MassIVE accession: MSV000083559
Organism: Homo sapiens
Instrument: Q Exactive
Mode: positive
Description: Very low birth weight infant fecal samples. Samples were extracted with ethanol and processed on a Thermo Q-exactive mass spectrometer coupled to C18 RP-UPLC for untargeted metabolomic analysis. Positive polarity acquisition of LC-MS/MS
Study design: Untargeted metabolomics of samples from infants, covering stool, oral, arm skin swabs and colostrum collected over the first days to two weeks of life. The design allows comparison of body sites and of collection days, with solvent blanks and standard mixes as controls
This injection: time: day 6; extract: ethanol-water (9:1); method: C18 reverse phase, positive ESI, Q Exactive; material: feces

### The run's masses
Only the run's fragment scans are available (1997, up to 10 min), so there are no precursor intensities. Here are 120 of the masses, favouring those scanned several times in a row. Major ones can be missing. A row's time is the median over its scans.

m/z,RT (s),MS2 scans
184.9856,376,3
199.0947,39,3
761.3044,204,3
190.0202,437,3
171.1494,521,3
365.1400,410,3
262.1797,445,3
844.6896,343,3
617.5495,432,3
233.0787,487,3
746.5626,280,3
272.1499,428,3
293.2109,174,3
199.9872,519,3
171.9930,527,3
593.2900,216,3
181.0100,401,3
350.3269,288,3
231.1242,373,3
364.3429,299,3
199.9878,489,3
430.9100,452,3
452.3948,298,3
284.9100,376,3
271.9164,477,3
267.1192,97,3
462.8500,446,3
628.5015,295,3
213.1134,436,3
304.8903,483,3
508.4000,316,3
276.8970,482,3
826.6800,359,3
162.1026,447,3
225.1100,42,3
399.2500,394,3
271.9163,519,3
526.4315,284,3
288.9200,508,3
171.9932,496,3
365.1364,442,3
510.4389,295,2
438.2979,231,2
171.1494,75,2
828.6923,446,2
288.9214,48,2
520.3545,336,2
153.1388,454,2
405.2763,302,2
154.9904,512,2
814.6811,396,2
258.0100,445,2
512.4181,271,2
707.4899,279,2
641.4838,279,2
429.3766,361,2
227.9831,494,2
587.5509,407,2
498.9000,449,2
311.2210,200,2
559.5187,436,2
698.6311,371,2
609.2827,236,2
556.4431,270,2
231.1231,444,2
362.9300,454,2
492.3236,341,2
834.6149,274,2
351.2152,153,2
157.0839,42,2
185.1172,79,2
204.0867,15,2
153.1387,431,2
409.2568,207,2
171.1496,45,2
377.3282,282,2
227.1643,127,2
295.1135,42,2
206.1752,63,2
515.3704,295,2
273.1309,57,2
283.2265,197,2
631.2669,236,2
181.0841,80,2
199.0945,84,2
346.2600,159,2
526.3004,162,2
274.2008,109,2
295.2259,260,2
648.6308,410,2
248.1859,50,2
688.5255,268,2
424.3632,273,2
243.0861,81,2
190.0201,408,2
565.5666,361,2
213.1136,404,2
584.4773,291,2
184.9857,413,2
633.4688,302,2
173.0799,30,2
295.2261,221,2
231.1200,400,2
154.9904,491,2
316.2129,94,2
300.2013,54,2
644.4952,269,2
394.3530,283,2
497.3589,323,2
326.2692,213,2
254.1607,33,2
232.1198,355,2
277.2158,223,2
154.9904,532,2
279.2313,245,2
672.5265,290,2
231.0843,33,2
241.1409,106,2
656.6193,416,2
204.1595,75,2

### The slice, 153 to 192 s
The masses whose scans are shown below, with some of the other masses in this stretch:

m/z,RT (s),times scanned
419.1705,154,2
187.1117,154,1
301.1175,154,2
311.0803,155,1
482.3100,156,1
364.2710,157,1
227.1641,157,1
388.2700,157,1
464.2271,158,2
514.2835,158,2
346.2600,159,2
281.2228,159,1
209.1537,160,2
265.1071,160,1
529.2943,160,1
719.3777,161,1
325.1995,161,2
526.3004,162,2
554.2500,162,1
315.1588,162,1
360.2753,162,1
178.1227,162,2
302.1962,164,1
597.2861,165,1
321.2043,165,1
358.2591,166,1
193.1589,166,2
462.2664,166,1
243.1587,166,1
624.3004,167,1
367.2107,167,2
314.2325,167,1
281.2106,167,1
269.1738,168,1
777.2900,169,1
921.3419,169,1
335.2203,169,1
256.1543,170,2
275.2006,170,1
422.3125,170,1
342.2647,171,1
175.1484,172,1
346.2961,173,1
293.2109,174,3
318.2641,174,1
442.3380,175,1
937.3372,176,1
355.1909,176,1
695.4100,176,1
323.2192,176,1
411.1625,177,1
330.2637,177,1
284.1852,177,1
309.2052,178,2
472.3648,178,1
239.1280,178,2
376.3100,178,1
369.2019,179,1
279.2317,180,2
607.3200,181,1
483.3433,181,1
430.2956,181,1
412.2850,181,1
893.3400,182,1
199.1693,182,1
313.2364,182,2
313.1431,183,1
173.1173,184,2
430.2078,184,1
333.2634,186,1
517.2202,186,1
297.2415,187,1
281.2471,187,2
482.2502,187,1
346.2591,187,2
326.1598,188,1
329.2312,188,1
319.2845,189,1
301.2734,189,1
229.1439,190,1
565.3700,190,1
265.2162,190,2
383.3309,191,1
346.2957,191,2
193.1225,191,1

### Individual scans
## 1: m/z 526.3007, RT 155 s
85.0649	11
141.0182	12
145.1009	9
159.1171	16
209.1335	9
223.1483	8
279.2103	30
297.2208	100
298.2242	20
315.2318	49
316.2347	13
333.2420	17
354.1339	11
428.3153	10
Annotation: C27H44NO9+; most likely C27H40O9 as [M+NH4]+. No structure assigned. Class: Steroids and steroid derivatives.
Fragment ions: 85.0649 = C5H9O+ | 141.0182 = C6H5O4+ | 145.1009 = C11H13+ | 159.1171 = C12H15+ | 209.1335 = C16H17+ | 223.1483 = C17H19+ | 279.2103 = C21H27+ | 297.2208 = C21H29O+ | 315.2318 = C21H31O2+ | 333.2420 = C21H33O3+ | 354.1339 = C17H22O8+•

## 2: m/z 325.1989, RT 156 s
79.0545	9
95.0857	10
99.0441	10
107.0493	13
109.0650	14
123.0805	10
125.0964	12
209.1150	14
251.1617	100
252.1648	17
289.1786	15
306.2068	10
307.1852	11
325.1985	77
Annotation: The ion is C18H29O5+. A better scan would help confirm this.

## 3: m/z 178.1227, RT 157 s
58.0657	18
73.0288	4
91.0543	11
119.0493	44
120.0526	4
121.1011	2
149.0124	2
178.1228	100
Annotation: The ion is C11H16NO+.
Chance of each structure for C11H16NO [M]+: 16% (2-formylphenyl)methyl-trimethylazanium, C[N+](C)(C)Cc1ccccc1C=O | 9% trimethyl(phenacyl)azanium, C[N+](C)(C)CC(=O)c1ccccc1 | 6% (3-formylphenyl)methyl-trimethylazanium, C[N+](C)(C)Cc1cccc(C=O)c1 | 69% none of these
Fragment ions: 58.0657 = C3H8N+ | 91.0543 = C7H7+ (C4H9NO lost) | 119.0493 = C8H7O+ (C3H9N lost) | 121.1011 = C9H13+ (C2H3NO lost) | 178.1228 = C11H16NO+ (precursor)

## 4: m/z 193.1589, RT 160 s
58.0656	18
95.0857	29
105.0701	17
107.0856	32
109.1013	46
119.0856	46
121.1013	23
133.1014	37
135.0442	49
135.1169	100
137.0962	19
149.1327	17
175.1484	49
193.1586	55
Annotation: C13H21O+; most likely C13H20O as [M+H]+. No structure assigned.
Chance of each structure for C13H20O [M+H]+: 19% Ionone, CC(=O)C=CC1C(C)=CCCC1(C)C | 8% pseudoionone, CC(=O)C=CC=C(C)CCC=C(C)C | 4% 4-(3,5,5-trimethylcyclohex-2-en-1-yl)but-3-en-2-one, CC(=O)C=CC1C=C(C)CC(C)(C)C1 | 69% none of these
Fragment ions: 95.0857 = C7H11+ (C6H10O lost) | 105.0701 = C8H9+ (C5H12O lost) | 107.0856 = C8H11+ (C5H10O lost) | 109.1013 = C8H13+ (C5H8O lost) | 119.0856 = C9H11+ (C4H10O lost) | 121.1013 = C9H13+ (C4H8O lost) | 133.1014 = C10H13+ (C3H8O lost) | 135.1169 = C10H15+ (C3H6O lost) | 137.0962 = C9H13O+ (C4H8 lost) | 149.1327 = C11H17+ (C2H4O lost) | 175.1484 = C13H19+ (H2O lost) | 193.1586 = C13H21O+ (precursor)

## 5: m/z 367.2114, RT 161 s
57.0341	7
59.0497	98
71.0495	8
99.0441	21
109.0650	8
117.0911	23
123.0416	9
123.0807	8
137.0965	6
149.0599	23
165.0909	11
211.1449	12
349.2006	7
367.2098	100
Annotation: Tentative composition C20H31O6+. A better scan would help confirm this.
Fragment ions: 57.0341 = C3H5O+ | 59.0497 = C3H7O+ | 71.0495 = C4H7O+ | 99.0441 = C5H7O2+ | 109.0650 = C7H9O+ | 117.0911 = C6H13O2+ | 123.0807 = C8H11O+ | 137.0965 = C9H13O+ | 149.0599 = C9H9O2+ | 165.0909 = C10H13O2+ | 349.2006 = C20H29O5+ (H2O lost) | 367.2098 = C20H31O6+ (precursor)

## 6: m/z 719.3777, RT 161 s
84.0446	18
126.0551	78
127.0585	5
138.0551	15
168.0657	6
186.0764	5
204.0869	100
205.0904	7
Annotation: Tentative composition C34H59N2O12S+.
Fragment ions: 84.0446 = C4H6NO+ | 126.0551 = C6H8NO2+ | 138.0551 = C7H8NO2+ | 168.0657 = C8H10NO3+ | 186.0764 = C8H12NO4+ | 204.0869 = C8H14NO5+

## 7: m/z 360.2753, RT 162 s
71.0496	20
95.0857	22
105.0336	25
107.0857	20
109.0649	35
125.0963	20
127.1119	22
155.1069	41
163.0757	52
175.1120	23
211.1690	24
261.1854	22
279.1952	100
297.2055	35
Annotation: Tentative composition C19H38NO5+. The call may need more than this one scan.
Fragment ions: 71.0496 = C4H7O+ | 95.0857 = C7H11+ | 105.0336 = C7H5O+ | 107.0857 = C8H11+ | 109.0649 = C7H9O+ | 125.0963 = C8H13O+ | 127.1119 = C8H15O+ | 155.1069 = C9H15O2+ | 163.0757 = C10H11O2+ | 175.1120 = C12H15O+ | 211.1690 = C13H23O2+ | 261.1854 = C17H25O2+ | 279.1952 = C17H27O3+ | 297.2055 = C17H29O4+

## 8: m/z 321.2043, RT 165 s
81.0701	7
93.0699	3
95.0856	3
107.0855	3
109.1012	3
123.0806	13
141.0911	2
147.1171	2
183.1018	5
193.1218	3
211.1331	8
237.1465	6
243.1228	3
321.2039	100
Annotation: Formula candidates: C19H29O4+ 0.71; C17H30NaO4+ 0.16. Top candidate: [M+H]+ of C19H28O4. Assuming C19H29O4+: assigned product ions: 211.1331 C12H19O3+, 193.1218 C12H17O2+, 183.1018 C10H15O3+, 147.1171 C11H15+, 141.0911 C8H13O2+, 123.0806 C8H11O+, 109.1012 C8H13+, 107.0855 C8H11+, 95.0856 C7H11+, 93.0699 C7H9+, 81.0701 C6H9+. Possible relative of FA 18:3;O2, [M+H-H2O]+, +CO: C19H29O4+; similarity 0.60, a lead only.

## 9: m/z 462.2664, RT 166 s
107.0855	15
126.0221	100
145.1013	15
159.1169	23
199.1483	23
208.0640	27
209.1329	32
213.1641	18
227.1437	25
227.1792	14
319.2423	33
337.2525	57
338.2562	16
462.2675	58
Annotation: Tentative composition C26H40NO4S+.
Fragment ions: 107.0855 = C8H11+ | 126.0221 = C2H8NO3S+ | 145.1013 = C11H13+ | 159.1169 = C12H15+ | 199.1483 = C15H19+ | 208.0640 = C7H14NO4S+ | 209.1329 = C16H17+ | 213.1641 = C16H21+ | 227.1437 = C16H19O+ | 227.1792 = C17H23+ | 319.2423 = C24H31+ | 337.2525 = C24H33O+ | 462.2675 = C26H40NO4S+ (precursor)

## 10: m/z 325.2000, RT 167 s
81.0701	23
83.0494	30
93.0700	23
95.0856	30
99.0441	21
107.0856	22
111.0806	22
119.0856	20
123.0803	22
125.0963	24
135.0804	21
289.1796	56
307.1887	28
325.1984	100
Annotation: The ion is C18H29O5+.
Fragment ions: 81.0701 = C6H9+ | 83.0494 = C5H7O+ | 93.0700 = C7H9+ | 95.0856 = C7H11+ | 99.0441 = C5H7O2+ | 107.0856 = C8H11+ | 111.0806 = C7H11O+ | 119.0856 = C9H11+ | 123.0803 = C8H11O+ | 125.0963 = C8H13O+ | 135.0804 = C9H11O+ | 289.1796 = C18H25O3+ (2 H2O lost) | 307.1887 = C18H27O4+ (H2O lost) | 325.1984 = C18H29O5+ (precursor)

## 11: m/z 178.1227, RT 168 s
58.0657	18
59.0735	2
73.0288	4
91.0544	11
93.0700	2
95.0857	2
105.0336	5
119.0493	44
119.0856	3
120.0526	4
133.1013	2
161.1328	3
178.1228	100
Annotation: The ion is C11H16NO+.
Chance of each structure for C11H16NO [M]+: 16% (2-formylphenyl)methyl-trimethylazanium, C[N+](C)(C)Cc1ccccc1C=O | 9% trimethyl(phenacyl)azanium, C[N+](C)(C)CC(=O)c1ccccc1 | 6% (3-formylphenyl)methyl-trimethylazanium, C[N+](C)(C)Cc1cccc(C=O)c1 | 69% none of these
Fragment ions: 58.0657 = C3H8N+ | 91.0544 = C7H7+ (C4H9NO lost) | 93.0700 = C7H9+ (C4H7NO lost) | 95.0857 = C7H11+ (C4H5NO lost) | 105.0336 = C7H5O+ (C4H11N lost) | 119.0493 = C8H7O+ (C3H9N lost) | 119.0856 = C9H11+ (C2H5NO lost) | 133.1013 = C10H13+ (CH3NO lost) | 178.1228 = C11H16NO+ (precursor)

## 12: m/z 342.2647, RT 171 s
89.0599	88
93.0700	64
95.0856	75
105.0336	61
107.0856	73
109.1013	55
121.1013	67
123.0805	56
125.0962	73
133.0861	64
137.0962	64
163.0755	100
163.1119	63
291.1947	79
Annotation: Tentative composition C19H36NO4+.
Fragment ions: 93.0700 = C7H9+ | 95.0856 = C7H11+ | 105.0336 = C7H5O+ | 107.0856 = C8H11+ | 109.1013 = C8H13+ | 121.1013 = C9H13+ | 123.0805 = C8H11O+ | 125.0962 = C8H13O+ | 137.0962 = C9H13O+ | 163.0755 = C10H11O2+ | 163.1119 = C11H15O+

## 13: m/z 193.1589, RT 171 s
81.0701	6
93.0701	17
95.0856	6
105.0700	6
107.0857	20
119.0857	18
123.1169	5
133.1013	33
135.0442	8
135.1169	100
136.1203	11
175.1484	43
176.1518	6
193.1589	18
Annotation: C13H21O+; most likely C13H20O as [M+H]+. No structure assigned.
Chance of each structure for C13H20O [M+H]+: 10% Ionone, CC(=O)C=CC1C(C)=CCCC1(C)C | 5% 1-(3-methyl-6-prop-1-en-2-ylcyclohex-2-en-1-yl)propan-2-one, C=C(C)C1CCC(C)=CC1CC(C)=O | 4% pseudoionone, CC(=O)C=CC=C(C)CCC=C(C)C | 81% none of these
Fragment ions: 81.0701 = C6H9+ | 93.0701 = C7H9+ | 95.0856 = C7H11+ (C6H10O lost) | 105.0700 = C8H9+ (C5H12O lost) | 107.0857 = C8H11+ (C5H10O lost) | 119.0857 = C9H11+ (C4H10O lost) | 123.1169 = C9H15+ (C4H6O lost) | 133.1013 = C10H13+ (C3H8O lost) | 135.1169 = C10H15+ (C3H6O lost) | 175.1484 = C13H19+ (H2O lost) | 193.1589 = C13H21O+ (precursor)

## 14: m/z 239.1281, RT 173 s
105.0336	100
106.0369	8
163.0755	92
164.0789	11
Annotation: C13H19O4+; most likely C13H18O4 as [M+H]+. No structure assigned. Class: Benzene and substituted derivatives.
Fragment ions: 105.0336 = C7H5O+ | 163.0755 = C10H11O2+ (C3H8O2 lost)

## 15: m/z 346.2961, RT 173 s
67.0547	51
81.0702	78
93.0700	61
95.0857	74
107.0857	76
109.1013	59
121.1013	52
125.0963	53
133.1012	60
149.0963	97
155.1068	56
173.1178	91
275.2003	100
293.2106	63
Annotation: Low-mass fragments fit 133.1012 C10H13+, 121.1013 C9H13+, 109.1013 C8H13+, 107.0857 C8H11+, 95.0857 C7H11+, 93.0700 C7H9+, 81.0702 C6H9+, 67.0547 C5H7+.

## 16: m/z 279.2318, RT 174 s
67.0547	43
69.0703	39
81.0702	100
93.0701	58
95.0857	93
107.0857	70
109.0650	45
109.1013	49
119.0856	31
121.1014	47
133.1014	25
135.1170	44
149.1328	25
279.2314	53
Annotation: The ion is C18H31O2+.
Fragment ions: 67.0547 = C5H7+ | 69.0703 = C5H9+ | 81.0702 = C6H9+ | 93.0701 = C7H9+ | 95.0857 = C7H11+ | 107.0857 = C8H11+ | 109.0650 = C7H9O+ | 109.1013 = C8H13+ | 119.0856 = C9H11+ | 121.1014 = C9H13+ | 133.1014 = C10H13+ | 135.1170 = C10H15+ | 149.1328 = C11H17+ | 279.2314 = C18H31O2+ (precursor)

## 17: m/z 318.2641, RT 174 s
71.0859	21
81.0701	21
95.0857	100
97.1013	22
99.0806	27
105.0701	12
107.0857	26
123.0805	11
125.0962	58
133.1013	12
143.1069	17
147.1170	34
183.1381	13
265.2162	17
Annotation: Tentative composition C17H36NO4+.
Fragment ions: 71.0859 = C5H11+ | 81.0701 = C6H9+ | 95.0857 = C7H11+ | 97.1013 = C7H13+ | 99.0806 = C6H11O+ | 105.0701 = C8H9+ | 107.0857 = C8H11+ | 123.0805 = C8H11O+ | 125.0962 = C8H13O+ | 133.1013 = C10H13+ | 143.1069 = C8H15O2+ | 147.1170 = C11H15+ | 265.2162 = C17H29O2+ (2 H2O + NH3 lost)

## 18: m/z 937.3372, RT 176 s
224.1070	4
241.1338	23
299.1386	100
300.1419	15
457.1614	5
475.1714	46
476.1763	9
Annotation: Tentatively Bilirubin diglucuronide, C=CC1=C(C)C(=Cc2[nH]c(Cc3[nH]c(C=C4NC(=O)C(C)=C4C=C)c(C)c3CCC(=O)OC3OC(C(=O)O)C(O)C(O)C3O)c(CCC(=O)OC3OC(C(=O)O)C(O)C(O)C3O)c2C)NC1=O or a related isomer (C45H52N4O18, [M+H]+). Class: Tetrapyrroles and derivatives.
Chance of each structure for C45H52N4O18 [M+H]+: 30% Bilirubin diglucuronide, C=CC1=C(C)C(=Cc2[nH]c(Cc3[nH]c(C=C4NC(=O)C(C)=C4C=C)c(C)c3CCC(=O)OC3OC(C(=O)O)C(O)C(O)C3O)c(CCC(=O)OC3OC(C(=O)O)C(O)C(O)C3O)c2C)NC1=O | 4% C=CC1=C(C)C(OC(=O)C2OC(O)C(O)C(O)C2O)=NC1=Cc1[nH]c(Cc2[nH]c(C=C3N=C(OC(=O)C4OC(O)C(O)C(O)C4O)C(C=C)=C3C)c(C)c2CCC(=O)O)c(CCC(=O)O)c1C | 66% none of these
Fragment ions: 224.1070 = C15H14NO+ | 241.1338 = C15H17N2O+ | 299.1386 = C17H19N2O3+

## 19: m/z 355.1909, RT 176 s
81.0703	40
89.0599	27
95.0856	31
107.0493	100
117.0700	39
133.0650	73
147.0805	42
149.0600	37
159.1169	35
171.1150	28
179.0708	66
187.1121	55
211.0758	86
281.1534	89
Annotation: Tentative composition C22H27O4+. A better scan would help confirm this.
Fragment ions: 81.0703 = C6H9+ | 95.0856 = C7H11+ | 107.0493 = C7H7O+ | 117.0700 = C9H9+ | 133.0650 = C9H9O+ | 147.0805 = C10H11O+ | 149.0600 = C9H9O2+ | 159.1169 = C12H15+ | 179.0708 = C10H11O3+ | 187.1121 = C13H15O+ | 211.0758 = C14H11O2+ | 281.1534 = C19H21O2+ (C3H6O2 lost)

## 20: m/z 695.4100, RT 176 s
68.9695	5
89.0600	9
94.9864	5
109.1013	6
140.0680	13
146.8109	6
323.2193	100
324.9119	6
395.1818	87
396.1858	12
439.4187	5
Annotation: Low-mass fragments fit 109.1013 C8H13+, 89.0600 C4H9O2+.

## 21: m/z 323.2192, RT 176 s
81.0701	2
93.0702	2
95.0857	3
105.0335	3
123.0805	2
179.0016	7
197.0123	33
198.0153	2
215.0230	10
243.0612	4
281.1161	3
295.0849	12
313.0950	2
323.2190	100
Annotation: Low-mass fragments fit 95.0857 C7H11+, 93.0702 C7H9+, 81.0701 C6H9+.

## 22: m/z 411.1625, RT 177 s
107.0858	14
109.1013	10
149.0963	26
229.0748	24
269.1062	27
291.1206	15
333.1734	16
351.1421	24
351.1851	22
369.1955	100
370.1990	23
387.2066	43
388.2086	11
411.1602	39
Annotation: The ion is C18H28NaO9+. A better scan would help confirm this. Much of the strong signal is not assigned to this ion.

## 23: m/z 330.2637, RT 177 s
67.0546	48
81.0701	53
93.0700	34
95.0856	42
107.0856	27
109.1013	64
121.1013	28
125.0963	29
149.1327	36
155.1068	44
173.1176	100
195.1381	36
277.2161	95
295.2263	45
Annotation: A weak lead: FA 18:2;O2, C18H32O4, [M+NH4]+.
Fragment ions: 67.0546 = C5H7+ | 81.0701 = C6H9+ | 93.0700 = C7H9+ | 95.0856 = C7H11+ | 107.0856 = C8H11+ | 109.1013 = C8H13+ | 121.1013 = C9H13+ | 125.0963 = C8H13O+ | 149.1327 = C11H17+ | 155.1068 = C9H15O2+ | 173.1176 = C9H17O3+ | 277.2161 = C18H29O2+ (2 H2O + NH3 lost) | 295.2263 = C18H31O3+ (H2O + NH3 lost)

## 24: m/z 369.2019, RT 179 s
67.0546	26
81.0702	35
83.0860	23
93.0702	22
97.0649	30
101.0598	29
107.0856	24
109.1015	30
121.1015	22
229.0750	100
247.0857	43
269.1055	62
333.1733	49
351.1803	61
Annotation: Low-mass fragments fit 121.1015 C9H13+, 109.1015 C8H13+, 107.0856 C8H11+, 93.0702 C7H9+, 83.0860 C6H11+, 81.0702 C6H9+, 67.0546 C5H7+.

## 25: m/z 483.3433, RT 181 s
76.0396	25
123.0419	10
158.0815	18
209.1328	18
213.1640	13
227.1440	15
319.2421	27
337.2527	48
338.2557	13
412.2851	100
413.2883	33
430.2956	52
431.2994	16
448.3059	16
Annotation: Level 3: C26H43NO6 | [M+NH4]+ | glycocholic acid or isomer | CC(CCC(=O)NCC(=O)O)C1CCC2C3C(O)CC4CC(O)CCC4(C)C3CC(O)C12C.
Fragment ions: 76.0396 = C2H6NO2+ | 158.0815 = C7H12NO3+ | 209.1328 = C16H17+ | 213.1640 = C16H21+ | 227.1440 = C16H19O+ | 319.2421 = C24H31+ | 337.2527 = C24H33O+ | 412.2851 = C26H38NO3+ | 430.2956 = C26H40NO4+ (2 H2O + NH3 lost)

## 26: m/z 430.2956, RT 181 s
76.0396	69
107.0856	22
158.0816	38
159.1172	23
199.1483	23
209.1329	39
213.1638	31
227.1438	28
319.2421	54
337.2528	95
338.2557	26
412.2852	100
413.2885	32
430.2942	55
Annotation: Elutes with scan 25, and together they fit one molecule, C26H43NO6, as [M+NH4]+ there and [M+H-2H2O]+ here. That would make the ion C26H40NO4+.
Fragment ions: 76.0396 = C2H6NO2+ | 107.0856 = C8H11+ | 158.0816 = C7H12NO3+ | 159.1172 = C12H15+ | 199.1483 = C15H19+ | 209.1329 = C16H17+ | 213.1638 = C16H21+ | 227.1438 = C16H19O+ | 319.2421 = C24H31+ | 337.2528 = C24H33O+ (C2H7NO3 lost) | 412.2852 = C26H38NO3+ (H2O lost) | 430.2942 = C26H40NO4+ (precursor)

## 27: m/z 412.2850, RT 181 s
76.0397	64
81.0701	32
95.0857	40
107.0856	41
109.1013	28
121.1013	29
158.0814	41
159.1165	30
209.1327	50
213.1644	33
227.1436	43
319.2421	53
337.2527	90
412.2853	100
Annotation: Level 3: related to the [M+H-2H2O]+ ion of Glycoursodeoxycholic acid, CC(CCC(=O)NCC(=O)O)C1CCC2C3C(O)CC4CC(O)CCC4(C)C3CCC12C, with -H2 (-2.0157 Da). That gives C26H38NO3+. Treat the relationship as a lead only.
Fragment ions: 76.0397 = C2H6NO2+ | 81.0701 = C6H9+ | 95.0857 = C7H11+ | 107.0856 = C8H11+ | 109.1013 = C8H13+ | 121.1013 = C9H13+ | 158.0814 = C7H12NO3+ | 159.1165 = C12H15+ | 209.1327 = C16H17+ | 213.1644 = C16H21+ | 227.1436 = C16H19O+ | 319.2421 = C24H31+ (C2H7NO3 lost) | 337.2527 = C24H33O+ (C2H5NO2 lost) | 412.2853 = C26H38NO3+ (precursor)

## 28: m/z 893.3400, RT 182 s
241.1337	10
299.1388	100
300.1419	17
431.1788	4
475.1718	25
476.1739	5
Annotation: C44H53N4O16+; most likely C44H52N4O16 as [M+H]+. No structure assigned. Class: Tetrapyrroles and derivatives.
Chance of each structure for C44H52N4O16 [M+H]+: 4% C=CC1=C(C)C(=Cc2c(C)c(CCC(=O)O)c(Cc3[nH]c(C=C4NC(=O)C(C)=C4C=C)c(C)c3CCC(=O)OC3OCC(O)C(O)C3O)n2C2OC(C(=O)O)C(O)C(O)C2O)NC1=O (in silico) | 3% C=CC1=C(C)C(=Cc2[nH]c(Cc3[nH]c(C=C4NC(=O)C(C)=C4C=C)c(C)c3CCC(=O)OC3OCC(O)C(O)C3O)c(CCC(=O)OC3OC(C(=O)O)C(O)C(O)C3O)c2C)NC1=O (in silico) | 3% C=CC1=C(C)C(=Cc2c(C)c(CCC(=O)O)c(Cc3[nH]c(C=C4NC(=O)C(C)=C4C=C)c(C)c3CCC(=O)OC3OC(C(=O)O)C(O)C(O)C3O)n2C2OC(CO)C(O)C2O)NC1=O (in silico) | 90% none of these
Fragment ions: 241.1337 = C15H17N2O+ | 299.1388 = C17H19N2O3+

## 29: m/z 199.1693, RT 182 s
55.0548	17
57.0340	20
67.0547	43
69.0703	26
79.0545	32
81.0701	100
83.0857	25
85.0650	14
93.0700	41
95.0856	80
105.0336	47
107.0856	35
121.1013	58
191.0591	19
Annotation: The ion is C12H23O2+.
Fragment ions: 55.0548 = C4H7+ | 57.0340 = C3H5O+ | 67.0547 = C5H7+ | 69.0703 = C5H9+ | 79.0545 = C6H7+ | 81.0701 = C6H9+ | 83.0857 = C6H11+ | 85.0650 = C5H9O+ | 93.0700 = C7H9+ | 95.0856 = C7H11+ | 107.0856 = C8H11+ | 121.1013 = C9H13+

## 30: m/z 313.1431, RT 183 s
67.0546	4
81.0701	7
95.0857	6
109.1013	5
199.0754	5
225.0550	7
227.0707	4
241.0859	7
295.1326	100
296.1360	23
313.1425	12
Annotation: C19H21O4+; most likely C19H20O4 as [M+H]+. No structure assigned.
Fragment ions: 67.0546 = C5H7+ | 81.0701 = C6H9+ | 95.0857 = C7H11+ | 109.1013 = C8H13+ | 199.0754 = C13H11O2+ | 225.0550 = C14H9O3+ (C5H12O lost) | 227.0707 = C14H11O3+ (C5H10O lost) | 241.0859 = C15H13O3+ (C4H8O lost) | 295.1326 = C19H19O3+ (H2O lost) | 313.1425 = C19H21O4+ (precursor)

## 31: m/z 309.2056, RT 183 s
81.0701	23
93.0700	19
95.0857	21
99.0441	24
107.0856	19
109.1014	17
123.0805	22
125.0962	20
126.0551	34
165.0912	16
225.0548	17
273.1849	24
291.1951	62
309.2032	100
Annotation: Precursor loses H2O to 291.1951, 2 H2O to 273.1849. Low-mass fragments fit 109.1014 C8H13+, 107.0856 C8H11+, 95.0857 C7H11+, 93.0700 C7H9+, 81.0701 C6H9+.

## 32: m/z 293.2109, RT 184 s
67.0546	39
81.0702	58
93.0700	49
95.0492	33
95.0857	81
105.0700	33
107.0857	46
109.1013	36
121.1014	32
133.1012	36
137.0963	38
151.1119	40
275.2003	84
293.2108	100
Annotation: The ion is C18H29O3+.
Fragment ions: 67.0546 = C5H7+ | 81.0702 = C6H9+ | 93.0700 = C7H9+ | 95.0492 = C6H7O+ | 95.0857 = C7H11+ | 105.0700 = C8H9+ | 107.0857 = C8H11+ | 109.1013 = C8H13+ | 121.1014 = C9H13+ | 133.1012 = C10H13+ | 137.0963 = C9H13O+ | 151.1119 = C10H15O+ | 275.2003 = C18H27O2+ (H2O lost) | 293.2108 = C18H29O3+ (precursor)

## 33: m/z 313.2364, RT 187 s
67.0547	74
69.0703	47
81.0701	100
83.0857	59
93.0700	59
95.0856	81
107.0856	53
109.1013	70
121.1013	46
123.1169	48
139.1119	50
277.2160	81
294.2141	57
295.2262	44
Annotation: Elutes with scan 23, and together they fit one molecule, C18H32O4, as [M+NH4]+ there and [M+H]+ here. That would make the ion C18H33O4+.
Fragment ions: 67.0547 = C5H7+ | 69.0703 = C5H9+ | 81.0701 = C6H9+ | 83.0857 = C6H11+ | 93.0700 = C7H9+ | 95.0856 = C7H11+ | 107.0856 = C8H11+ | 109.1013 = C8H13+ | 121.1013 = C9H13+ | 123.1169 = C9H15+ | 139.1119 = C9H15O+ | 277.2160 = C18H29O2+ (2 H2O lost) | 295.2262 = C18H31O3+ (H2O lost)

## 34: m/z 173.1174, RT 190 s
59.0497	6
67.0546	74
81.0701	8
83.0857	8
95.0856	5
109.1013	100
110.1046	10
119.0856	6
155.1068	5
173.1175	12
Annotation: The ion is C9H17O3+.
Fragment ions: 59.0497 = C3H7O+ | 67.0546 = C5H7+ | 81.0701 = C6H9+ (C3H8O3 lost) | 83.0857 = C6H11+ (C3H6O3 lost) | 95.0856 = C7H11+ (C2H6O3 lost) | 109.1013 = C8H13+ (CH2O2 + H2O lost) | 119.0856 = C9H11+ (3 H2O lost) | 155.1068 = C9H15O2+ (H2O lost) | 173.1175 = C9H17O3+ (precursor)

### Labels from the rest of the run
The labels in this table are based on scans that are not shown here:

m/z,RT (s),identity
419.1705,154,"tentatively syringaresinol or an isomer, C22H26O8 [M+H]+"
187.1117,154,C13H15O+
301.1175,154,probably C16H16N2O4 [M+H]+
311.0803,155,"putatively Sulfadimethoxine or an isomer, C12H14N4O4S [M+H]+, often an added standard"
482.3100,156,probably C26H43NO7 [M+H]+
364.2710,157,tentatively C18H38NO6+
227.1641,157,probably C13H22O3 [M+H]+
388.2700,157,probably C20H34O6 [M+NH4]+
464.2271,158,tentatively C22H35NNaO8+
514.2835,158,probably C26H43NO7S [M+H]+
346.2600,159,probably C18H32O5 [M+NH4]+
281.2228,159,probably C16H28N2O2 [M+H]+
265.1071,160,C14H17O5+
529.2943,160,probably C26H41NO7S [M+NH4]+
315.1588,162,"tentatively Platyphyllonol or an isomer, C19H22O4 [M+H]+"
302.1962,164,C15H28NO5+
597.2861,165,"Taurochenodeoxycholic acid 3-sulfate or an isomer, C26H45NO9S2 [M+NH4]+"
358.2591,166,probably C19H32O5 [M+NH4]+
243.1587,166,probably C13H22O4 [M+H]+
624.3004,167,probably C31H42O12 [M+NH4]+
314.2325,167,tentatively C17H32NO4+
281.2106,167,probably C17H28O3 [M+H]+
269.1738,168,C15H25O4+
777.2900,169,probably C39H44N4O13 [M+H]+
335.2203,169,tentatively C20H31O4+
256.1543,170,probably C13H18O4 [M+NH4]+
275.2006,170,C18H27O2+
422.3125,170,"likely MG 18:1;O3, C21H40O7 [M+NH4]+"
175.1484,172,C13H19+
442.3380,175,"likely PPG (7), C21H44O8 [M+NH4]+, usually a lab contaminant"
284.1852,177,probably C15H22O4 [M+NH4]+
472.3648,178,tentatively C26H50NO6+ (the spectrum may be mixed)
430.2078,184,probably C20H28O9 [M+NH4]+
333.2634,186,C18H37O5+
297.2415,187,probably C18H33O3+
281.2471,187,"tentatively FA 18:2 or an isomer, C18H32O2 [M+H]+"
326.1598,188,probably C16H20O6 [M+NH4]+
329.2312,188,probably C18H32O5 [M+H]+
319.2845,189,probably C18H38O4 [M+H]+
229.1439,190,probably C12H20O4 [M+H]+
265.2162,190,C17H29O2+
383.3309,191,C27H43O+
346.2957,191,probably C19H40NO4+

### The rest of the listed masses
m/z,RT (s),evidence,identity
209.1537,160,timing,probably [M+H-H2O]+ of the molecule that gives 227.1641 (C13H22O3)
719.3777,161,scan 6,tentatively C34H59N2O12S+
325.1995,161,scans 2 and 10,probably C18H29O5+
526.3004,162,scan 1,probably C27H40O9 [M+NH4]+
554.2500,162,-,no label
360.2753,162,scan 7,tentatively C19H38NO5+
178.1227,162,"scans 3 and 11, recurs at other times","C11H16NO+ (perhaps background, or a peak's tail)"
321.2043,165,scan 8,no label
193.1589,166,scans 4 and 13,probably C13H20O [M+H]+
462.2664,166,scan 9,tentatively C26H40NO4S+
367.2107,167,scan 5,tentatively C20H31O6+
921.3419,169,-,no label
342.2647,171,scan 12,tentatively C19H36NO4+
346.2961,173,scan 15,no label
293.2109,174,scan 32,C18H29O3+
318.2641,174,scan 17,tentatively C17H36NO4+
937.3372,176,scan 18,"tentatively Bilirubin diglucuronide or an isomer, C45H52N4O18 [M+H]+"
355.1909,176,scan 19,tentatively C22H27O4+
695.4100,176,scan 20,no label
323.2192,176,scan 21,no label
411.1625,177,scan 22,probably C18H28NaO9+ (the spectrum may be mixed)
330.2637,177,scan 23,"tentatively FA 18:2;O2, C18H32O4 [M+NH4]+"
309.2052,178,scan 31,no label
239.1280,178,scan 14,probably C13H18O4 [M+H]+
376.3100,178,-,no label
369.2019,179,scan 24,no label
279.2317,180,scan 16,C18H31O2+
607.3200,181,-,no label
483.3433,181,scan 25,"tentatively glycocholic acid or an isomer, C26H43NO6 [M+NH4]+"
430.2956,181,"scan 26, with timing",probably [M+H-2H2O]+ of the molecule that gives 483.3433 (tentatively glycocholic acid or an isomer)
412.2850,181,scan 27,C26H38NO3+
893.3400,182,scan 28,probably C44H52N4O16 [M+H]+
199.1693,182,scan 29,C12H23O2+
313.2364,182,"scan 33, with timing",probably [M+H]+ of the molecule that gives 330.2637 (tentatively FA 18:2;O2)
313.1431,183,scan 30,probably C19H20O4 [M+H]+
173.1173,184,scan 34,C9H17O3+
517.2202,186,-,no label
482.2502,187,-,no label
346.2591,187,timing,probably [M+NH4]+ of the molecule that gives 329.2312 (C18H32O5)
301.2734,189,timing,probably [M+H-H2O]+ of the molecule that gives 319.2845 (C18H38O4)
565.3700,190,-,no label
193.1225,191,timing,probably [M+H-2H2O]+ of the molecule that gives 229.1439 (C12H20O4)

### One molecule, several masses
- At 157 s, 2 masses probably come from one molecule, C13H22O3: 227.1641 [M+H]+ and 209.1537 [M+H-H2O]+.
- At 177 s, 2 masses probably come from one molecule, tentatively FA 18:2;O2 (C18H32O4): 330.2637 [M+NH4]+ and 313.2364 [M+H]+.
- At 181 s, 2 masses probably come from one molecule, tentatively glycocholic acid or an isomer (C26H43NO6): 483.3433 [M+NH4]+ and 430.2956 [M+H-2H2O]+.
- At 188 s, 2 masses probably come from one molecule, C18H32O5: 329.2312 [M+H]+ and 346.2591 [M+NH4]+.
- At 189 s, 2 masses probably come from one molecule, C18H38O4: 319.2845 [M+H]+ and 301.2734 [M+H-H2O]+.
- At 190 s, 2 masses probably come from one molecule, C12H20O4: 229.1439 [M+H]+ and 193.1225 [M+H-2H2O]+.